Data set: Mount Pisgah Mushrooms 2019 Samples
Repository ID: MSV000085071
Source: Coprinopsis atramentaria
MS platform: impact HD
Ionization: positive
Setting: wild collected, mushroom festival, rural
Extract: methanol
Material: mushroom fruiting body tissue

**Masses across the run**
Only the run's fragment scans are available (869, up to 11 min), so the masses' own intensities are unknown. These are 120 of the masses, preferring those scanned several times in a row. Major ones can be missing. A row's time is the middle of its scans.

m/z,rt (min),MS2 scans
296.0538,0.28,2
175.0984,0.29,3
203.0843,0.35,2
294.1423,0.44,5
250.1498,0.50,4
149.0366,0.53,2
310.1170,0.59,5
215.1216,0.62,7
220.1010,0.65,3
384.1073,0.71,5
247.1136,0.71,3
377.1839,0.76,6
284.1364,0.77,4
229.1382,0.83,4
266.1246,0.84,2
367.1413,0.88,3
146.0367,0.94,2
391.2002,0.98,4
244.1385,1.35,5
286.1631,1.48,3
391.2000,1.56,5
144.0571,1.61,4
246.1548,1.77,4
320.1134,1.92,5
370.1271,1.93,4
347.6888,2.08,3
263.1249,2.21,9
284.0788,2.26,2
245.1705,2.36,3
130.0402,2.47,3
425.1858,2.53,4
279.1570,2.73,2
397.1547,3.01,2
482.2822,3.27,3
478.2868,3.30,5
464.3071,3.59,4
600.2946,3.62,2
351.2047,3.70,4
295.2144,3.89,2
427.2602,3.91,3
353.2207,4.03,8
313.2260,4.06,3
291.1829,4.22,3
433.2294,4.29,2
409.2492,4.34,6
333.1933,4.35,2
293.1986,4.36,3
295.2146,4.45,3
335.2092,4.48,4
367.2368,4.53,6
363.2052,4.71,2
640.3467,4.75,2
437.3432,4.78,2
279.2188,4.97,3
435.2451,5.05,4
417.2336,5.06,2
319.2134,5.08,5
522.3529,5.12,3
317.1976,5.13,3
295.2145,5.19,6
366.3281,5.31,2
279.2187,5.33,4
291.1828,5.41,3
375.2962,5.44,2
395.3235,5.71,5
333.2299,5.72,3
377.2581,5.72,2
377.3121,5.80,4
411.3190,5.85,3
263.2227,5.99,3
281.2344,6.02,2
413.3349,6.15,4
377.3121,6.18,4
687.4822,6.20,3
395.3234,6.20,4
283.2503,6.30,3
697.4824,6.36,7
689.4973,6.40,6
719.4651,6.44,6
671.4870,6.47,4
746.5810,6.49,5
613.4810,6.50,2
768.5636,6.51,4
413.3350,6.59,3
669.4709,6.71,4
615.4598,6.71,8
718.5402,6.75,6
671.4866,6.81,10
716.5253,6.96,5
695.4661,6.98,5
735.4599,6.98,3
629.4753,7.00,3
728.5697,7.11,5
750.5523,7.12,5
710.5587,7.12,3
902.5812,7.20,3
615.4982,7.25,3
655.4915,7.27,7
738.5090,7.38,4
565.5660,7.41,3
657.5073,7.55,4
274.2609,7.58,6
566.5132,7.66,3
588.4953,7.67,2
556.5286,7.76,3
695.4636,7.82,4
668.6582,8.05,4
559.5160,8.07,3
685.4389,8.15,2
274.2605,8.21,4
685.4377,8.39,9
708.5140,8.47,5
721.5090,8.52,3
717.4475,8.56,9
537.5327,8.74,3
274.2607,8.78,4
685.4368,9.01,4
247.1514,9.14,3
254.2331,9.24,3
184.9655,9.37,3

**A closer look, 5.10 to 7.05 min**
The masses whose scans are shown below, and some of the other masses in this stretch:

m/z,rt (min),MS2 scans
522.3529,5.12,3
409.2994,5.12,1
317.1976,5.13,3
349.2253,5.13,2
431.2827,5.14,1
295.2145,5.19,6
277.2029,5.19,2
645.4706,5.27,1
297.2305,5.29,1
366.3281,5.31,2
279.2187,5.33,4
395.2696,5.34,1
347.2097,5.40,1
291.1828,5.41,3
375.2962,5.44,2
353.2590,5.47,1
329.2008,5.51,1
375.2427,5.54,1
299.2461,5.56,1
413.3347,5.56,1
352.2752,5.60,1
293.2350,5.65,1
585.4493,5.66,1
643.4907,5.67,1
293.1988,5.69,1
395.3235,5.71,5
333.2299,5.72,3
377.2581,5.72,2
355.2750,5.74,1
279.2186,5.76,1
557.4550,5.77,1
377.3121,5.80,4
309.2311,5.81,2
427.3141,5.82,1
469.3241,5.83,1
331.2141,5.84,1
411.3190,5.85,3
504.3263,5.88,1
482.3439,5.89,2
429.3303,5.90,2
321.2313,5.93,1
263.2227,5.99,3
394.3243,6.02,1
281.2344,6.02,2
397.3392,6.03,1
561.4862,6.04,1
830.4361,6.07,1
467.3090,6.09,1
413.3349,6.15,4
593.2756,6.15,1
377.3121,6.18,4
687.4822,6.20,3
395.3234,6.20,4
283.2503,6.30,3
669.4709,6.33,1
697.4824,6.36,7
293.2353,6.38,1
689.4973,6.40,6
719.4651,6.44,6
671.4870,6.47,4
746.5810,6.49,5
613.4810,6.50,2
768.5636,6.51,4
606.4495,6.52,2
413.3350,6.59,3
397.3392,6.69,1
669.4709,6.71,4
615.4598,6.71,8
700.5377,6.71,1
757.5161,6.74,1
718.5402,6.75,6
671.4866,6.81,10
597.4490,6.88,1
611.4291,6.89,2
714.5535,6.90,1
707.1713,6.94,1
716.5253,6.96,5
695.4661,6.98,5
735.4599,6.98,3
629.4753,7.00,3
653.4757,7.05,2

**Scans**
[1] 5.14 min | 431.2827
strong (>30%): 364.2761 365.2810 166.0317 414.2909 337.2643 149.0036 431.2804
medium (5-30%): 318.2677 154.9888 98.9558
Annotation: No confident formula. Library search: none.

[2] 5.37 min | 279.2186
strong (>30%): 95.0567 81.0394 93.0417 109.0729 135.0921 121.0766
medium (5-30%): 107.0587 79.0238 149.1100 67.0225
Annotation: Fragments with one fitting formula: 135.0921 C8H11N2+. No confident formula. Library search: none.

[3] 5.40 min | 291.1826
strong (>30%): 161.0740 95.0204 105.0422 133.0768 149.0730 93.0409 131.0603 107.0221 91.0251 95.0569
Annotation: Fragments with one fitting formula: 131.0603 C8H7N2+. No confident formula. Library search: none.

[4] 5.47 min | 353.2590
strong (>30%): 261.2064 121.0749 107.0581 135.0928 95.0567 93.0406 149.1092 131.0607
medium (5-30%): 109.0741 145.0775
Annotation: Fragments with one fitting formula: 131.0607 C8H7N2+. No confident formula. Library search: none.

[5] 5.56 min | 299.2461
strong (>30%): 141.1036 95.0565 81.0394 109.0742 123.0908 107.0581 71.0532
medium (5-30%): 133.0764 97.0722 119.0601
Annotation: Fragments with one fitting formula: 119.0601 C7H7N2+. No confident formula. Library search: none.

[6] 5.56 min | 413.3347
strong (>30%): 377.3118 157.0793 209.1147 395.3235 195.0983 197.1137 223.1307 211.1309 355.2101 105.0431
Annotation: Losses from the precursor: H2O to 395.3235, 2 H2O to 377.3118. No confident formula. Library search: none.

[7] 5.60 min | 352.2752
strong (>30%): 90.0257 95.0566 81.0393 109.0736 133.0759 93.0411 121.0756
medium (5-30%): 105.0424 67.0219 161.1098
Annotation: Fragments with one fitting formula: 133.0759 C8H9N2+, 121.0756 C7H9N2+. No confident formula. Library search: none.

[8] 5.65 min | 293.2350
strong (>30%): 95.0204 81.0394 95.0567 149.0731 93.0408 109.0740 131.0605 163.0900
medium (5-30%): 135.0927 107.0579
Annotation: No confident formula. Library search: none.

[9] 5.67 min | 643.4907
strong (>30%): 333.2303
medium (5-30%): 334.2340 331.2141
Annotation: Tentative formulas, best first: C35H67N2O8+, score 0.27. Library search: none.

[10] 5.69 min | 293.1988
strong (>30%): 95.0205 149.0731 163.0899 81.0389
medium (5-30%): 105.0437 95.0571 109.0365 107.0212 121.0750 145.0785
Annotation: No confident formula. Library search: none.

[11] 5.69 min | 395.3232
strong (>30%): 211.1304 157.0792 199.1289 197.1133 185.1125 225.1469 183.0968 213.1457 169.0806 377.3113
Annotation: Losses from the precursor: H2O to 377.3113. No confident formula. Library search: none.

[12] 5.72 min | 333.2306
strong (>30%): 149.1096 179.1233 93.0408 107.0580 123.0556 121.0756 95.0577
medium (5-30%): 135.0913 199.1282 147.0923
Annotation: Fragments with one fitting formula: 135.0913 C8H11N2+, 123.0556 C6H7N2O+, 121.0756 C7H9N2+. No confident formula. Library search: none.

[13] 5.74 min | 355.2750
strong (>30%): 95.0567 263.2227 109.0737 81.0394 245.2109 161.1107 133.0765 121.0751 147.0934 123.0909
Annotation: Fragments with one fitting formula: 123.0909 C7H11N2+. No confident formula. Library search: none.

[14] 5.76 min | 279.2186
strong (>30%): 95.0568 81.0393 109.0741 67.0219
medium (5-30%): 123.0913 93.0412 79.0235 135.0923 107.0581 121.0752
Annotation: Fragments with one fitting formula: 123.0913 C7H11N2+, 121.0752 C7H9N2+. No confident formula. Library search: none.

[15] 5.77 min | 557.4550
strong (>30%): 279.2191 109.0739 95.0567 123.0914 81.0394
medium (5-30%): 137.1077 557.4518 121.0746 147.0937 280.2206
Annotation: Fragments with one fitting formula: 137.1077 C8H13N2+, 123.0914 C7H11N2+. No confident formula. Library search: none.

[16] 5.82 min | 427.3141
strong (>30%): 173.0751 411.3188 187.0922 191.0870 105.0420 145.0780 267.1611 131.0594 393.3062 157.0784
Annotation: No confident formula. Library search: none.

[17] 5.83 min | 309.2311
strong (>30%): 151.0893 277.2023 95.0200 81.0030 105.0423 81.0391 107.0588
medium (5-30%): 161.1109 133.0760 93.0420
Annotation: Fragments with one fitting formula: 133.0760 C8H9N2+. No confident formula. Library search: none.

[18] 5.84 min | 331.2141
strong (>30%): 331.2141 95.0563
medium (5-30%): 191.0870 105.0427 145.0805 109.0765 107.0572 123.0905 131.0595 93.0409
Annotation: Fragments with one fitting formula: 131.0595 C8H7N2+, 109.0765 C6H9N2+. No confident formula. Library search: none.

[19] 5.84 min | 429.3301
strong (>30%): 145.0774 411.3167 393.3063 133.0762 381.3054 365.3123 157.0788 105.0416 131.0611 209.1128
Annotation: Losses from the precursor: CH2O2 + H2O to 365.3123. Fragments with one fitting formula: 133.0762 C8H9N2+. No confident formula. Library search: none.

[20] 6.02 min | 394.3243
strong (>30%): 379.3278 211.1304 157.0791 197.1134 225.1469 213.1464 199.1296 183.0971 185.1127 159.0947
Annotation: No confident formula. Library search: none.

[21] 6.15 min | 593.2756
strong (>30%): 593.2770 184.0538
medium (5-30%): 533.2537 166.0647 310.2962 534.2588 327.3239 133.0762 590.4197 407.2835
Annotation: Losses from the precursor: C2H4O2 to 533.2537. Fragments with one fitting formula: 133.0762 C8H9N2+. No confident formula. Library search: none.

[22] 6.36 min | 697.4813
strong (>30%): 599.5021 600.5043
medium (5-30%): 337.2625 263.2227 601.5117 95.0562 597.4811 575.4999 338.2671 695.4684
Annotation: Ion C39H70O8P+, likely [M+H]+ of C39H69O8P; structure open. Likely class: Glycerophospholipids.
Peak assignments: 263.2227: C14H31O4+; 599.5021: C39H67O4+ (loss of H3PO4)

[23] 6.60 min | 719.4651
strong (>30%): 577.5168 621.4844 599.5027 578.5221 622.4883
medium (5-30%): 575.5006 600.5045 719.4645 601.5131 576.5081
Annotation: This mass peaks at the same time as that of scan 22, and the two masses fit one molecule, C39H69O8P, as [M+H]+ there and [M+Na]+ here. The ion is then C39H69NaO8P+.
Peak assignments: 577.5168: C37H69O4+; 599.5027: C37H68NaO4+; 621.4844: C39H66NaO4+ (loss of H3PO4); 719.4645: C39H69NaO8P+ (precursor)

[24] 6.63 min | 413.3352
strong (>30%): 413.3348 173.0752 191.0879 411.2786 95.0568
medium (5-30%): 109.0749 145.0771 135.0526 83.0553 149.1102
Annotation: No confident formula. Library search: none.

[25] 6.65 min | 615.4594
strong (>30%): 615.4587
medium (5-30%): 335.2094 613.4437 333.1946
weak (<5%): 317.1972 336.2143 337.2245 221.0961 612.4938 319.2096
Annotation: Tentative formulas, best first: C33H63N2O8+, score 0.83. Top candidate: [M+H]+ of C33H62N2O8. Assuming C33H63N2O8+: fragments: 333.1946 C22H25N2O+, 317.1972 C16H29O6+, 221.0961 C16H13O+. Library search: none.

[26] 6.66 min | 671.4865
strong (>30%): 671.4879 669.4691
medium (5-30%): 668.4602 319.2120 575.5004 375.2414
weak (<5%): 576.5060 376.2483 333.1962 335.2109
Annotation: Ion formula probably C39H68NaO7+. This spectrum alone may not be enough to confirm it.

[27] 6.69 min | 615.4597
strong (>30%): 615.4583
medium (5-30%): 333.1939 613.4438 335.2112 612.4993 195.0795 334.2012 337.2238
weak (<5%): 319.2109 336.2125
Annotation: Tentative formulas, best first: C33H63N2O8+, score 0.14. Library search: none.

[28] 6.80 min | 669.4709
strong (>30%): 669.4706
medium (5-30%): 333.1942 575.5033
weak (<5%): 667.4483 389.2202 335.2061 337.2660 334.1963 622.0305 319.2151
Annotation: No confident formula. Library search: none.

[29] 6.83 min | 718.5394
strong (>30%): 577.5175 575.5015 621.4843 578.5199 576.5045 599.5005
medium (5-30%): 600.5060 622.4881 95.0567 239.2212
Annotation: Fragments are those of a phosphatidylethanolamine. Mass fits PE 34:1, C39H76NO8P, as [M+H]+. Sum composition; the individual chains are not resolved.
Peak assignments: 575.5015: C37H67O4+; 577.5175: C37H69O4+; 621.4843: C34H70O7P+ (loss of C5H7NO)

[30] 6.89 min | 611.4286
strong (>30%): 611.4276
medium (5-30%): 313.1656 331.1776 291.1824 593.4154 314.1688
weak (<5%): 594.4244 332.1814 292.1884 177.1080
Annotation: Best formula C33H58N2O8 as [M+H]+; not identified further.
Peak assignments: 291.1824: C17H25NO3+•; 313.1656: C16H25O6+; 331.1776: C19H25NO4+•; 593.4154: C33H57N2O7+ (loss of H2O); 594.4244: C33H58N2O7+•; 611.4276: C33H59N2O8+ (precursor)

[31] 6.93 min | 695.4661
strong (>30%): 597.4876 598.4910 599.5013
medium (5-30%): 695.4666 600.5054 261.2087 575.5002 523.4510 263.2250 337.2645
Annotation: Ion formula probably C39H68O8P+.
Peak assignments: 575.5002: C37H67O4+; 597.4876: C39H65O4+ (loss of H3PO4); 599.5013: C39H67O4+ (loss of HO4P); 695.4666: C39H68O8P+ (precursor)

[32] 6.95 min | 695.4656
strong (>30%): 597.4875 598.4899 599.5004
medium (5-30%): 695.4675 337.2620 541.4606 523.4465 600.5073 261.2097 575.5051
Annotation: Ion formula probably C39H68O8P+.
Peak assignments: 541.4606: C36H61O3+; 575.5051: C37H67O4+; 597.4875: C39H65O4+ (loss of H3PO4); 599.5004: C39H67O4+ (loss of HO4P); 695.4675: C39H68O8P+ (precursor)

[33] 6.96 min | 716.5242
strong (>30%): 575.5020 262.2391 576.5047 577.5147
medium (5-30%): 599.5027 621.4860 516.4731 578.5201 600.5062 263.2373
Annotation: [M+H]+ of PE 34:2, C39H74NO8P (rule-based lipid annotation).
Peak assignments: 262.2391: C14H32NO3+; 263.2373: C18H31O+; 575.5020: C37H67O4+; 621.4860: C34H70O7P+ (loss of C5H5NO)

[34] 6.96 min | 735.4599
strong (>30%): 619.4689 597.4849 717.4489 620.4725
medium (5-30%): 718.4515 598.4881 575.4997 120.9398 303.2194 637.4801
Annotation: Ion formula probably C39H69NaO9P+. This scan alone may not settle the call.

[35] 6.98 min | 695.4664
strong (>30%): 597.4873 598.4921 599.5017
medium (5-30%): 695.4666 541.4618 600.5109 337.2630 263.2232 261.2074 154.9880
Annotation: Ion formula probably C39H68O8P+.
Peak assignments: 261.2074: C14H29O4+; 541.4618: C36H61O3+; 597.4873: C39H65O4+ (loss of H3PO4); 599.5017: C39H67O4+ (loss of HO4P); 600.5109: C39H68O4+•; 695.4666: C39H68O8P+ (precursor)

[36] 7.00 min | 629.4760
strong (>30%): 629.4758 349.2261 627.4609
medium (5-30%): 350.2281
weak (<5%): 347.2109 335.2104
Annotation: Ion formula probably C37H66NaO6+. This spectrum alone may not be enough to confirm it.

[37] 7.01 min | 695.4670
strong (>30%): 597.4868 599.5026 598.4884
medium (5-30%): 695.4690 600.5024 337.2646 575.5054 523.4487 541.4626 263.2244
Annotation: Ion formula probably C39H68O8P+.
Peak assignments: 541.4626: C36H61O3+; 575.5054: C37H67O4+; 597.4868: C39H65O4+ (loss of H3PO4); 599.5026: C39H67O4+ (loss of HO4P); 695.4690: C39H68O8P+ (precursor)

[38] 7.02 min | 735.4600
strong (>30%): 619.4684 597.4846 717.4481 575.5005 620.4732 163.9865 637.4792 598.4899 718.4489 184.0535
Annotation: Ion formula probably C39H69NaO9P+. This scan alone may not settle the call.

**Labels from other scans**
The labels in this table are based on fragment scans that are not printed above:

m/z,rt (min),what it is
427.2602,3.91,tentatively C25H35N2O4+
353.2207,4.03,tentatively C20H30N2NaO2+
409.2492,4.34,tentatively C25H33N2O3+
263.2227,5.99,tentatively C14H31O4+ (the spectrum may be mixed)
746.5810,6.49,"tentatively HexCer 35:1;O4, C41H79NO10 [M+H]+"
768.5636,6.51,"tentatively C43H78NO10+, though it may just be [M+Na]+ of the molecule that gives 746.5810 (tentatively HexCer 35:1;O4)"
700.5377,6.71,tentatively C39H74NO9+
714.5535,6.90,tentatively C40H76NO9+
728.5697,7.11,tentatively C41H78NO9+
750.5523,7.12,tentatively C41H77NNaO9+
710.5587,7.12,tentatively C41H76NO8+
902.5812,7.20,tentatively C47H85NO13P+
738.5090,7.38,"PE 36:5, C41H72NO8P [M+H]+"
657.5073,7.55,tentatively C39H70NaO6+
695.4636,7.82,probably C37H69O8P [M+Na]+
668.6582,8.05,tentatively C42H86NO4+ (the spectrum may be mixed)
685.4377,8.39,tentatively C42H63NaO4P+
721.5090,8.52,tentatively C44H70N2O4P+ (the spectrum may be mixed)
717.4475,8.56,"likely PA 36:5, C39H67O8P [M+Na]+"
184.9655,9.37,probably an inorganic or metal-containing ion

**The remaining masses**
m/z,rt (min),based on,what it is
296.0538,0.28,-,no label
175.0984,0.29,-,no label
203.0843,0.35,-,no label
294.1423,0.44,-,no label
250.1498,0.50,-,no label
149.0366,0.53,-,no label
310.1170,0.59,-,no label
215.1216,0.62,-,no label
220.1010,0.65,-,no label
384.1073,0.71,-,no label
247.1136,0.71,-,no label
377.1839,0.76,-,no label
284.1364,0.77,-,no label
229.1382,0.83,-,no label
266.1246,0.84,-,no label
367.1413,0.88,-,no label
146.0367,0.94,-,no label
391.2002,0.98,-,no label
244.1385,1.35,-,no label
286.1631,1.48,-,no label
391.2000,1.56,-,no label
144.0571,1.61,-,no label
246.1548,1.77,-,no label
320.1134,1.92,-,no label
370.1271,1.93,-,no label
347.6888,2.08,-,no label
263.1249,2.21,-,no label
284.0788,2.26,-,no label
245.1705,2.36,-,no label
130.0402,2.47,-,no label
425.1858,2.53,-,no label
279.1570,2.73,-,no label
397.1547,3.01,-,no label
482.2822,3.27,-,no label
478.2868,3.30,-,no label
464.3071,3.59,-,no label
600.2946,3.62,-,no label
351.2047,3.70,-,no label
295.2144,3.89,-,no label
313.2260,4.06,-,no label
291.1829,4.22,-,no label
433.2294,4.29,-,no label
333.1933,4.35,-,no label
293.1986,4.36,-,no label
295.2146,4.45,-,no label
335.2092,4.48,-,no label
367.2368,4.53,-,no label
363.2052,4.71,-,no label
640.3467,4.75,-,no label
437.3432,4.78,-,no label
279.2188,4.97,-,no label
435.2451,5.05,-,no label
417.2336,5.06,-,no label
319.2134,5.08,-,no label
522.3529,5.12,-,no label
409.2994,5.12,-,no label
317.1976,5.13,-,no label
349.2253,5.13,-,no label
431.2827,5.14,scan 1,no label
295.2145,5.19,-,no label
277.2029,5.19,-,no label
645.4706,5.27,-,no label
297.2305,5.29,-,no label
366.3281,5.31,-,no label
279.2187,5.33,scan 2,no label
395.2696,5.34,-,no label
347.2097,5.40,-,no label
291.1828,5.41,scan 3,no label
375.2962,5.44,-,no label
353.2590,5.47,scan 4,no label
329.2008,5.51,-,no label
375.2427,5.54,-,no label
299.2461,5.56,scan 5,no label
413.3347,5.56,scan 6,no label
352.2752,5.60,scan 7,no label
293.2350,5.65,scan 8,no label
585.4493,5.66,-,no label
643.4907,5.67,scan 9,no label
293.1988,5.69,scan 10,no label
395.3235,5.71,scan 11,no label
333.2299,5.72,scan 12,no label
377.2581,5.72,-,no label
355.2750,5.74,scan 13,no label
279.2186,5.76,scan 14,no label
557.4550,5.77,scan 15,no label
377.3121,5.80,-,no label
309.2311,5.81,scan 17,no label
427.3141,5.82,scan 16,no label
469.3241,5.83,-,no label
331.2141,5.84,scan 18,no label
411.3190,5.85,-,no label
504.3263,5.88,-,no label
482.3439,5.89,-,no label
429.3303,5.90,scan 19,no label
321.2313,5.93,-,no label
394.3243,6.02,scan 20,no label
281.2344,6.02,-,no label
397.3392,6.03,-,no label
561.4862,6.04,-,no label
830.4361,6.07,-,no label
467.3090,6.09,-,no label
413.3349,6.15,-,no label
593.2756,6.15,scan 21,no label
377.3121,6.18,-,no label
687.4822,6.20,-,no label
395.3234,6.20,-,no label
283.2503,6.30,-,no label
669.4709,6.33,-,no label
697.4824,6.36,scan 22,probably C39H69O8P [M+H]+
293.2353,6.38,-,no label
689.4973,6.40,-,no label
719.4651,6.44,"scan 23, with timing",probably [M+Na]+ of the molecule that gives 697.4824 (C39H69O8P)
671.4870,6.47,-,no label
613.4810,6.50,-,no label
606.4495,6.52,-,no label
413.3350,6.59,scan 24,no label
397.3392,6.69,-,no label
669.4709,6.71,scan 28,no label
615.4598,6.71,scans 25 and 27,no label
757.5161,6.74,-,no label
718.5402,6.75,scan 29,"PE 34:1, C39H76NO8P [M+H]+"
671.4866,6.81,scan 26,tentatively C39H68NaO7+
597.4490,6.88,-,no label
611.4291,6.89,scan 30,probably C33H58N2O8 [M+H]+
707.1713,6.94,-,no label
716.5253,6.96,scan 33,"PE 34:2, C39H74NO8P [M+H]+"
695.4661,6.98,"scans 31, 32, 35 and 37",tentatively C39H68O8P+
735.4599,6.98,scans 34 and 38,tentatively C39H69NaO9P+
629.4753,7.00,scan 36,tentatively C37H66NaO6+
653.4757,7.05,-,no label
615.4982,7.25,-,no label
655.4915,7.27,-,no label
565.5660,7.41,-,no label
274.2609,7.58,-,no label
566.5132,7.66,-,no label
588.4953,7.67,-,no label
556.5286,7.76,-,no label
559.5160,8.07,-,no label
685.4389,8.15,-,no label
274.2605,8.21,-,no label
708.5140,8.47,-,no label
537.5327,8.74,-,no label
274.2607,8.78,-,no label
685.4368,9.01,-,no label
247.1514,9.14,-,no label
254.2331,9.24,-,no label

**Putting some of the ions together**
- At 6.36 min, 2 masses probably come from one molecule, C39H69O8P: 697.4824 [M+H]+ and 719.4651 [M+Na]+.